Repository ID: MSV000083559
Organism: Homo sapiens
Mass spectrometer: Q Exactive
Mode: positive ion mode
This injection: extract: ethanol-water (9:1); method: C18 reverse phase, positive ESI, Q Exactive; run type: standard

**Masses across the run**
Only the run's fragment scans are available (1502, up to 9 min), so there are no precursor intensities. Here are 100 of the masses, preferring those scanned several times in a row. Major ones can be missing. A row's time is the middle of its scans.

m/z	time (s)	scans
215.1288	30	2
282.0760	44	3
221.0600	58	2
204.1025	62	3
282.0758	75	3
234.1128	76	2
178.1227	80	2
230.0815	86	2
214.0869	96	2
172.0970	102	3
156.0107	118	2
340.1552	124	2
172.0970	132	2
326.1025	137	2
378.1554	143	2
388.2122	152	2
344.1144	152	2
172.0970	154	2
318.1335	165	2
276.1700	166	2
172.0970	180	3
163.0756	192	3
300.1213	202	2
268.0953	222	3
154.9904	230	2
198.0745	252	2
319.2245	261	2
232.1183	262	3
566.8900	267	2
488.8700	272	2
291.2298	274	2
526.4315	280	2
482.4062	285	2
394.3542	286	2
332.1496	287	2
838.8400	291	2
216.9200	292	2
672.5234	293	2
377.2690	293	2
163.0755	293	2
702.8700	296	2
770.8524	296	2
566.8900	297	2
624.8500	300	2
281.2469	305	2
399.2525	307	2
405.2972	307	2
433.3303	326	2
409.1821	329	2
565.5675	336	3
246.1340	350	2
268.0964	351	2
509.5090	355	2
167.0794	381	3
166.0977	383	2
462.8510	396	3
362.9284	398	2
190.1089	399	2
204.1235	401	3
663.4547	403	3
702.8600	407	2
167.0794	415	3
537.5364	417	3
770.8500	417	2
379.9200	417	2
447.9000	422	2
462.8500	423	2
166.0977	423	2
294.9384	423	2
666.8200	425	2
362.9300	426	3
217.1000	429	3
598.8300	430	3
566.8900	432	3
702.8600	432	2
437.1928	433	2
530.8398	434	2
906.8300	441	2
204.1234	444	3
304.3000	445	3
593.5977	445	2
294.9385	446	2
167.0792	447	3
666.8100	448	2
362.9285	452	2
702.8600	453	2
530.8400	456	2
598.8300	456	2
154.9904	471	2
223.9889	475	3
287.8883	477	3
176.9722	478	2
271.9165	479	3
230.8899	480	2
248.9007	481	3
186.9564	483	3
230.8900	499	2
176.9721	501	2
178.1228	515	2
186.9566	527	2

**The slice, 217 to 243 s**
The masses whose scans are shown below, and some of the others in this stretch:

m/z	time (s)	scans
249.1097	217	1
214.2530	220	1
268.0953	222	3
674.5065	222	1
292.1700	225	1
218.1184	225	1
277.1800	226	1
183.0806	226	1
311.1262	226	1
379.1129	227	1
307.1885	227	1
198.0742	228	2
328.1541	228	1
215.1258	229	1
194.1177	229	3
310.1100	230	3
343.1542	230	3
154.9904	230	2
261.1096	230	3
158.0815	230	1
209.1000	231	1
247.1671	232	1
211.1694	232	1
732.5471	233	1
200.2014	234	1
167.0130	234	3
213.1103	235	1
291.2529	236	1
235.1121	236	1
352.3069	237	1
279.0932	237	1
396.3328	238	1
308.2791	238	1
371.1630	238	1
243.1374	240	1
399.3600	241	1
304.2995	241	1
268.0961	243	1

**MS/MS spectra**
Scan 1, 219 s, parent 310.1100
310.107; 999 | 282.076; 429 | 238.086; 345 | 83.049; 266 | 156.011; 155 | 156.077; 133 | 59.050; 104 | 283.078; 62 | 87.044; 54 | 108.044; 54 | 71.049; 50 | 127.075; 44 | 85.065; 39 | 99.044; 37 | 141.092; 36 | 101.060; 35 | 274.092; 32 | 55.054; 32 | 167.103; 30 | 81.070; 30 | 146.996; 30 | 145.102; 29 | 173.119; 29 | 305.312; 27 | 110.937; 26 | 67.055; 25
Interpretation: Ion formula probably C18H16NO4+.
Peak assignments: m/z 55.054 C4H7+; m/z 59.050 C3H7O+; m/z 67.055 C5H7+; m/z 71.049 C4H7O+; m/z 81.070 C6H9+; m/z 83.049 C5H7O+; m/z 85.065 C5H9O+; m/z 87.044 C4H7O2+; m/z 99.044 C5H7O2+; m/z 101.060 C5H9O2+; m/z 108.044 C6H6NO+; m/z 238.086 C15H12NO2+ (loss of C3H4O2); m/z 282.076 C16H12NO4+ (loss of C2H4); m/z 310.107 C18H16NO4+ (precursor)
Chance of each structure for C18H15NO4 [M+H]+: ethyl 4-(1,3-dioxo-4H-isoquinolin-2-yl)benzoate, CCOC(=O)c1ccc(N2C(=O)Cc3ccccc3C2=O)cc1, p=0.07; ethyl 4-[(2-oxochromen-4-yl)amino]benzoate, CCOC(=O)c1ccc(Nc2cc(=O)oc3ccccc23)cc1, p=0.03; something else, p=0.90

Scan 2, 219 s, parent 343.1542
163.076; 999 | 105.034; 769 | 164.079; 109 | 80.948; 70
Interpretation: [M+H]+ of C20H22O5; best candidate, uncertain: Di(propylene glycol) dibenzoate, CC(COCC(C)OC(=O)c1ccccc1)OC(=O)c1ccccc1. Likely class: Benzene and substituted derivatives.
Peak assignments: m/z 105.034 C7H5O+; m/z 163.076 C10H11O2+
Chance of each structure for C20H22O5 [M+H]+: Di(propylene glycol) dibenzoate, CC(COCC(C)OC(=O)c1ccccc1)OC(=O)c1ccccc1, p=0.60; 2-(2-benzoyloxypropoxy)propyl benzoate, CC(COC(=O)c1ccccc1)OCC(C)OC(=O)c1ccccc1, p=0.11; 3-(3-benzoyloxypropoxy)propyl benzoate, O=C(OCCCOCCCOC(=O)c1ccccc1)c1ccccc1, p=0.10; 2-(1-benzoyloxypropan-2-yloxy)propyl benzoate, CC(COC(=O)c1ccccc1)OC(C)COC(=O)c1ccccc1, p=0.09; something else, p=0.10

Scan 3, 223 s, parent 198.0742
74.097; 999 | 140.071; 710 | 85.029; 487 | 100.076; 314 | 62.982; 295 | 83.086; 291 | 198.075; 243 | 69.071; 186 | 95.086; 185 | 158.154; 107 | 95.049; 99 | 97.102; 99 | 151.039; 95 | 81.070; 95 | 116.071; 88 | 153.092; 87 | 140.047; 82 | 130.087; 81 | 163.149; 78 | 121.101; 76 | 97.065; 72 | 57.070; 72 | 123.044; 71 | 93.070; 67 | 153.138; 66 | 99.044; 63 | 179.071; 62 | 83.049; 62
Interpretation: Low-mass fragments fit 116.071 C5H10NO2+, 95.086 C7H11+, 85.029 C4H5O2+, 74.097 C4H12N+, 69.071 C5H9+, 57.070 C4H9+.

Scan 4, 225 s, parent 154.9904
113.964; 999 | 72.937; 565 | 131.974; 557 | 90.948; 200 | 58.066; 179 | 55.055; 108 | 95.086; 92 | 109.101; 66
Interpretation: Reads as inorganic or metal-containing ion.

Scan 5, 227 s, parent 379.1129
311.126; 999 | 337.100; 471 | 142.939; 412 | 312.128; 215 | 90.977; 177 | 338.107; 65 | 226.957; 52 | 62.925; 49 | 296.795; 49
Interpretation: Ion formula probably C20H20NaO6+. This scan alone may not settle the call. Much of the strong signal is not assigned to this ion.

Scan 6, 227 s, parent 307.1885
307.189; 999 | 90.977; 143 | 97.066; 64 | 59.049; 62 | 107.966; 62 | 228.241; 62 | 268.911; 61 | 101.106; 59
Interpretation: Ion formula probably C18H27O4+. This scan alone may not settle the call.

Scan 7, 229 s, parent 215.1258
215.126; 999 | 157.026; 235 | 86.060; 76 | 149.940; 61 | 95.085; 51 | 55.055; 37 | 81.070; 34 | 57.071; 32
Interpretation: Low-mass fragments fit 95.085 C7H11+, 57.071 C4H9+.

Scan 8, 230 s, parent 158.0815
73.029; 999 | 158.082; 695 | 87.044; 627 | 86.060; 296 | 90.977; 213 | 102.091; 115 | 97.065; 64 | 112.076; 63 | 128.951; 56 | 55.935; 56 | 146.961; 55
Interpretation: Ion formula probably C7H12NO3+.
Peak assignments: m/z 73.029 C3H5O2+ (loss of C4H7NO); m/z 86.060 C4H8NO+ (loss of C3H4O2); m/z 87.044 C4H7O2+ (loss of C3H5NO); m/z 97.065 C6H9O+ (loss of CH3NO2); m/z 102.091 C5H12NO+ (loss of C2O2); m/z 112.076 C6H10NO+ (loss of CH2O2); m/z 158.082 C7H12NO3+ (precursor)

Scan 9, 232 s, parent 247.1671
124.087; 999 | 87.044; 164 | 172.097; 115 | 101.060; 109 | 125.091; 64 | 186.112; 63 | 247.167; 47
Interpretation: Ion formula probably C12H19N6+. Another ion of the same compound would help confirm this.
Peak assignments: m/z 124.087 C6H10N3+; m/z 247.167 C12H19N6+ (precursor)

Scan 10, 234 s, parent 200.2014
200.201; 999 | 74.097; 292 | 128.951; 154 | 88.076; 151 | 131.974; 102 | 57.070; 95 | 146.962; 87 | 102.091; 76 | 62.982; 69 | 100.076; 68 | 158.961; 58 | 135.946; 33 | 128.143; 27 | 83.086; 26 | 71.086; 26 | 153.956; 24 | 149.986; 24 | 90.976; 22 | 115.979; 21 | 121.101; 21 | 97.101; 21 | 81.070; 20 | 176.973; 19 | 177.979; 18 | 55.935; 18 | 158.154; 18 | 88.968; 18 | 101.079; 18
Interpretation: C12H26NO+; most likely C12H25NO as [M+H]+. No structure assigned.
Peak assignments: m/z 57.070 C4H9+; m/z 71.086 C5H11+; m/z 74.097 C4H12N+; m/z 81.070 C6H9+; m/z 83.086 C6H11+; m/z 88.076 C4H10NO+; m/z 97.101 C7H13+; m/z 100.076 C5H10NO+; m/z 102.091 C5H12NO+ (loss of C7H14); m/z 128.143 C8H18N+ (loss of C4H8O); m/z 158.154 C9H20NO+ (loss of C3H6); m/z 200.201 C12H26NO+ (precursor)

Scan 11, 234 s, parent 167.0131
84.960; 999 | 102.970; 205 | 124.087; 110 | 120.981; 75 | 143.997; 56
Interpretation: Reads as inorganic or metal-containing ion.

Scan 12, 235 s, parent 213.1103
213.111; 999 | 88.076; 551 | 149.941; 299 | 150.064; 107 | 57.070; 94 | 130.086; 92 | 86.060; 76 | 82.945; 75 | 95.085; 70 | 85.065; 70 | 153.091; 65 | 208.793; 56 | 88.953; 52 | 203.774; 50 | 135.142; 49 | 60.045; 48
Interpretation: Low-mass fragments fit 95.085 C7H11+, 88.076 C4H10NO+, 60.045 C2H6NO+, 57.070 C4H9+.

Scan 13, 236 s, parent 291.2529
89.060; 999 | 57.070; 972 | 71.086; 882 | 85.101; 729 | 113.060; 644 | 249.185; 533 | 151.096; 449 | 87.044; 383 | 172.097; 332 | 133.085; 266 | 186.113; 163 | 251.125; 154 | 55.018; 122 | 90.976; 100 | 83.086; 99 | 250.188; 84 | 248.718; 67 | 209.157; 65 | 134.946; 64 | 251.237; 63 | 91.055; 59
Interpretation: C16H35O4+; most likely C16H34O4 as [M+H]+. No structure assigned. Likely class: Organooxygen compounds. This scan alone may not settle the call.
Peak assignments: m/z 55.018 C3H3O+; m/z 57.070 C4H9+; m/z 71.086 C5H11+; m/z 83.086 C6H11+; m/z 85.101 C6H13+; m/z 87.044 C4H7O2+; m/z 91.055 C7H7+; m/z 113.060 C6H9O2+; m/z 151.096 C6H15O4+
Chance of each structure for C16H34O4 [M+H]+: 2-[2-(2-decoxyethoxy)ethoxy]ethanol, CCCCCCCCCCOCCOCCOCCO, p=0.44; 2-[2-(2-decan-2-yloxyethoxy)ethoxy]ethanol, CCCCCCCCC(C)OCCOCCOCCO, p=0.03; something else, p=0.53

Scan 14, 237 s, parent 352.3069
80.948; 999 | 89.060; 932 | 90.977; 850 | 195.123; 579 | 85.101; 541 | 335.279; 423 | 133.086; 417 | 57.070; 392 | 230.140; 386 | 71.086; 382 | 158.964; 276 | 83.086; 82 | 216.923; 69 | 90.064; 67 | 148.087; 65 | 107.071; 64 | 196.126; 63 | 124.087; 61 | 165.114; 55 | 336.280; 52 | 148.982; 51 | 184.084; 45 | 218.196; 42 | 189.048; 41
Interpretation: C18H42NO5+; most likely C18H38O5 as [M+NH4]+. No structure assigned.
Peak assignments: m/z 57.070 C4H9+; m/z 71.086 C5H11+; m/z 83.086 C6H11+; m/z 85.101 C6H13+; m/z 107.071 C4H11O3+; m/z 165.114 C7H17O4+; m/z 195.123 C8H19O5+; m/z 335.279 C18H39O5+ (loss of NH3)
Chance of each structure for C18H38O5 [M+NH4]+: 2-[2-[2-(2-decoxyethoxy)ethoxy]ethoxy]ethanol, CCCCCCCCCCOCCOCCOCCOCCO, p=0.12; 2-[2-[2-[2-(8-methylnonoxy)ethoxy]ethoxy]ethoxy]ethanol, CC(C)CCCCCCCOCCOCCOCCOCCO, p=0.08; 2-[2-[2-[2-(5-methylnonoxy)ethoxy]ethoxy]ethoxy]ethanol, CCCCC(C)CCCCOCCOCCOCCOCCO, p=0.06; something else, p=0.74

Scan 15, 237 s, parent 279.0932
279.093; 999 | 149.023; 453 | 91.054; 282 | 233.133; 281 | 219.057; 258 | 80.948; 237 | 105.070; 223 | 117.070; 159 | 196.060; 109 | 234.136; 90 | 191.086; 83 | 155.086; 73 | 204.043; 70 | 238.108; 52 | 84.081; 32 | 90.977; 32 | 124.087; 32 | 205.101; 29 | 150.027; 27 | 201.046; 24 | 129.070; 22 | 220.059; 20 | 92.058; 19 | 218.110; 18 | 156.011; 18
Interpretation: Ion formula probably C18H16OP+.

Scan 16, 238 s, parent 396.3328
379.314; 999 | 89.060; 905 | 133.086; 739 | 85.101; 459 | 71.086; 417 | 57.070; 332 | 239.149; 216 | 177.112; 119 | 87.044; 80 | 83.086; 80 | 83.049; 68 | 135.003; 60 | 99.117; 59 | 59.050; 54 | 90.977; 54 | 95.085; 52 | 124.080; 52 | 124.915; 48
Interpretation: Ion formula C20H46NO6+; adduct and structure open. Likely class: Organooxygen compounds.
Peak assignments: m/z 57.070 C4H9+; m/z 59.050 C3H7O+; m/z 71.086 C5H11+; m/z 83.049 C5H7O+; m/z 83.086 C6H11+; m/z 85.101 C6H13+; m/z 87.044 C4H7O2+; m/z 89.060 C4H9O2+; m/z 95.085 C7H11+; m/z 99.117 C7H15+; m/z 133.086 C6H13O3+; m/z 177.112 C8H17O4+; m/z 239.149 C10H23O6+

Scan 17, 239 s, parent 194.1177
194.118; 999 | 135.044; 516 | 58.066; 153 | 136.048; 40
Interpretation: [M]+ of C11H16NO2; a weak lead is (4-carboxyphenyl)methyl-trimethylazanium, C[N+](C)(C)Cc1ccc(C(=O)O)cc1 or something close to it.
Peak assignments: m/z 58.066 C3H8N+; m/z 135.044 C8H7O2+ (loss of C3H9N); m/z 194.118 C11H16NO2+ (precursor)
Chance of each structure for C11H16NO2 [M]+: (4-carboxyphenyl)methyl-trimethylazanium, C[N+](C)(C)Cc1ccc(C(=O)O)cc1, p=0.40; (3-carboxyphenyl)methyl-trimethylazanium, C[N+](C)(C)Cc1cccc(C(=O)O)c1, p=0.06; something else, p=0.54

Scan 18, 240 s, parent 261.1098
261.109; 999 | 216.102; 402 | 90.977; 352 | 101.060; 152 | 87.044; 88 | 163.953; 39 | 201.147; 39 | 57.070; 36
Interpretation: Ion formula probably C13H18NaO4+. This scan alone may not settle the call.

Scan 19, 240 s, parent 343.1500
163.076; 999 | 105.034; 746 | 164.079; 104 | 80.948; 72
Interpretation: Ranked ion formulas (unconfirmed): C15H23N2O7+, score 0.19.

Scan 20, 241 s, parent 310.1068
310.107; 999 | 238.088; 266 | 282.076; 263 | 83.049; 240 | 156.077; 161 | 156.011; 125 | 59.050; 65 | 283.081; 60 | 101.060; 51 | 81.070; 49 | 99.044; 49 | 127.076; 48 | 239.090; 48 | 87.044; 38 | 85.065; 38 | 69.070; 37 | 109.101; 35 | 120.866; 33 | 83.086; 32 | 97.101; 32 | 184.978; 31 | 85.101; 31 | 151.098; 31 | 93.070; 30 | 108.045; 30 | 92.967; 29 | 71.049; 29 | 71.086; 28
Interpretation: Ion formula probably C18H16NO4+.
Peak assignments: m/z 59.050 C3H7O+; m/z 69.070 C5H9+; m/z 71.049 C4H7O+; m/z 81.070 C6H9+; m/z 83.049 C5H7O+; m/z 85.065 C5H9O+; m/z 87.044 C4H7O2+; m/z 93.070 C7H9+; m/z 99.044 C5H7O2+; m/z 101.060 C5H9O2+; m/z 108.045 C6H6NO+; m/z 238.088 C15H12NO2+ (loss of C3H4O2); m/z 282.076 C16H12NO4+ (loss of C2H4); m/z 310.107 C18H16NO4+ (precursor)
Chance of each structure for C18H15NO4 [M+H]+: ethyl 4-(1,3-dioxo-4H-isoquinolin-2-yl)benzoate, CCOC(=O)c1ccc(N2C(=O)Cc3ccccc3C2=O)cc1, p=0.07; ethyl 4-[(2-oxochromen-4-yl)amino]benzoate, CCOC(=O)c1ccc(Nc2cc(=O)oc3ccccc23)cc1, p=0.03; something else, p=0.90

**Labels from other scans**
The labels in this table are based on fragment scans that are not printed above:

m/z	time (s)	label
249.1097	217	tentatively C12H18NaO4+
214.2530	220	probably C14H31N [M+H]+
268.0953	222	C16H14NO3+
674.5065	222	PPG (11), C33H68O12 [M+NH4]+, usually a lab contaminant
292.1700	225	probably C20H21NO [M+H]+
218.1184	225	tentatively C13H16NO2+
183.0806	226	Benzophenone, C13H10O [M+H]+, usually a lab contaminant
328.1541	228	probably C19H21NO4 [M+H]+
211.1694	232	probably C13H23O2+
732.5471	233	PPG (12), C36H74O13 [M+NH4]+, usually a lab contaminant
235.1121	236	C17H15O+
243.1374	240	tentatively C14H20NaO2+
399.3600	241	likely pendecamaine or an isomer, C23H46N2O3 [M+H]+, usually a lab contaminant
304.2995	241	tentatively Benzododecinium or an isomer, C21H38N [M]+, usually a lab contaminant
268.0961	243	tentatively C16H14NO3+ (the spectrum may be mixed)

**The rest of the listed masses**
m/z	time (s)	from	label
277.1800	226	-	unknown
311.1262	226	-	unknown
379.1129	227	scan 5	tentatively C20H20NaO6+ (the spectrum may be mixed)
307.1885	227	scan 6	tentatively C18H27O4+
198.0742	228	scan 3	unknown
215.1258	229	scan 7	unknown
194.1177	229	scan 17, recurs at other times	tentatively (4-carboxyphenyl)methyl-trimethylazanium or an isomer, C11H16NO2 [M]+, usually a lab contaminant (perhaps background, or a peak's tail)
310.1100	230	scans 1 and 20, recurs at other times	tentatively C18H16NO4+ (perhaps background, or a peak's tail)
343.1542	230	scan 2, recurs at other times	tentatively Di(propylene glycol) dibenzoate, C20H22O5 [M+H]+, usually a lab contaminant (perhaps background, or a peak's tail)
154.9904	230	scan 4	probably an inorganic or metal-containing ion
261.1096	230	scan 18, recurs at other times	tentatively C13H18NaO4+ (perhaps background, or a peak's tail)
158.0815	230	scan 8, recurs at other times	tentatively C7H12NO3+ (perhaps background, or a peak's tail)
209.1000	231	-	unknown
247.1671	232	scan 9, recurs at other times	tentatively C12H19N6+ (perhaps background, or a peak's tail)
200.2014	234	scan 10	probably C12H25NO [M+H]+
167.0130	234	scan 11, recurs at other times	probably an inorganic or metal-containing ion (perhaps background, or a peak's tail)
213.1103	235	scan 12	unknown
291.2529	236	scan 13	probably C16H34O4 [M+H]+
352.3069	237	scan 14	probably C18H38O5 [M+NH4]+
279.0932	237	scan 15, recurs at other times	tentatively C18H16OP+ (perhaps background, or a peak's tail)
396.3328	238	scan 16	C20H46NO6+
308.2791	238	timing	probably [M+NH4]+ of the molecule that gives 291.2529 (C16H34O4)
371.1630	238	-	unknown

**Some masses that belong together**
- At 236 s, 2 masses probably come from one molecule, C16H34O4: 291.2529 [M+H]+ and 308.2791 [M+NH4]+.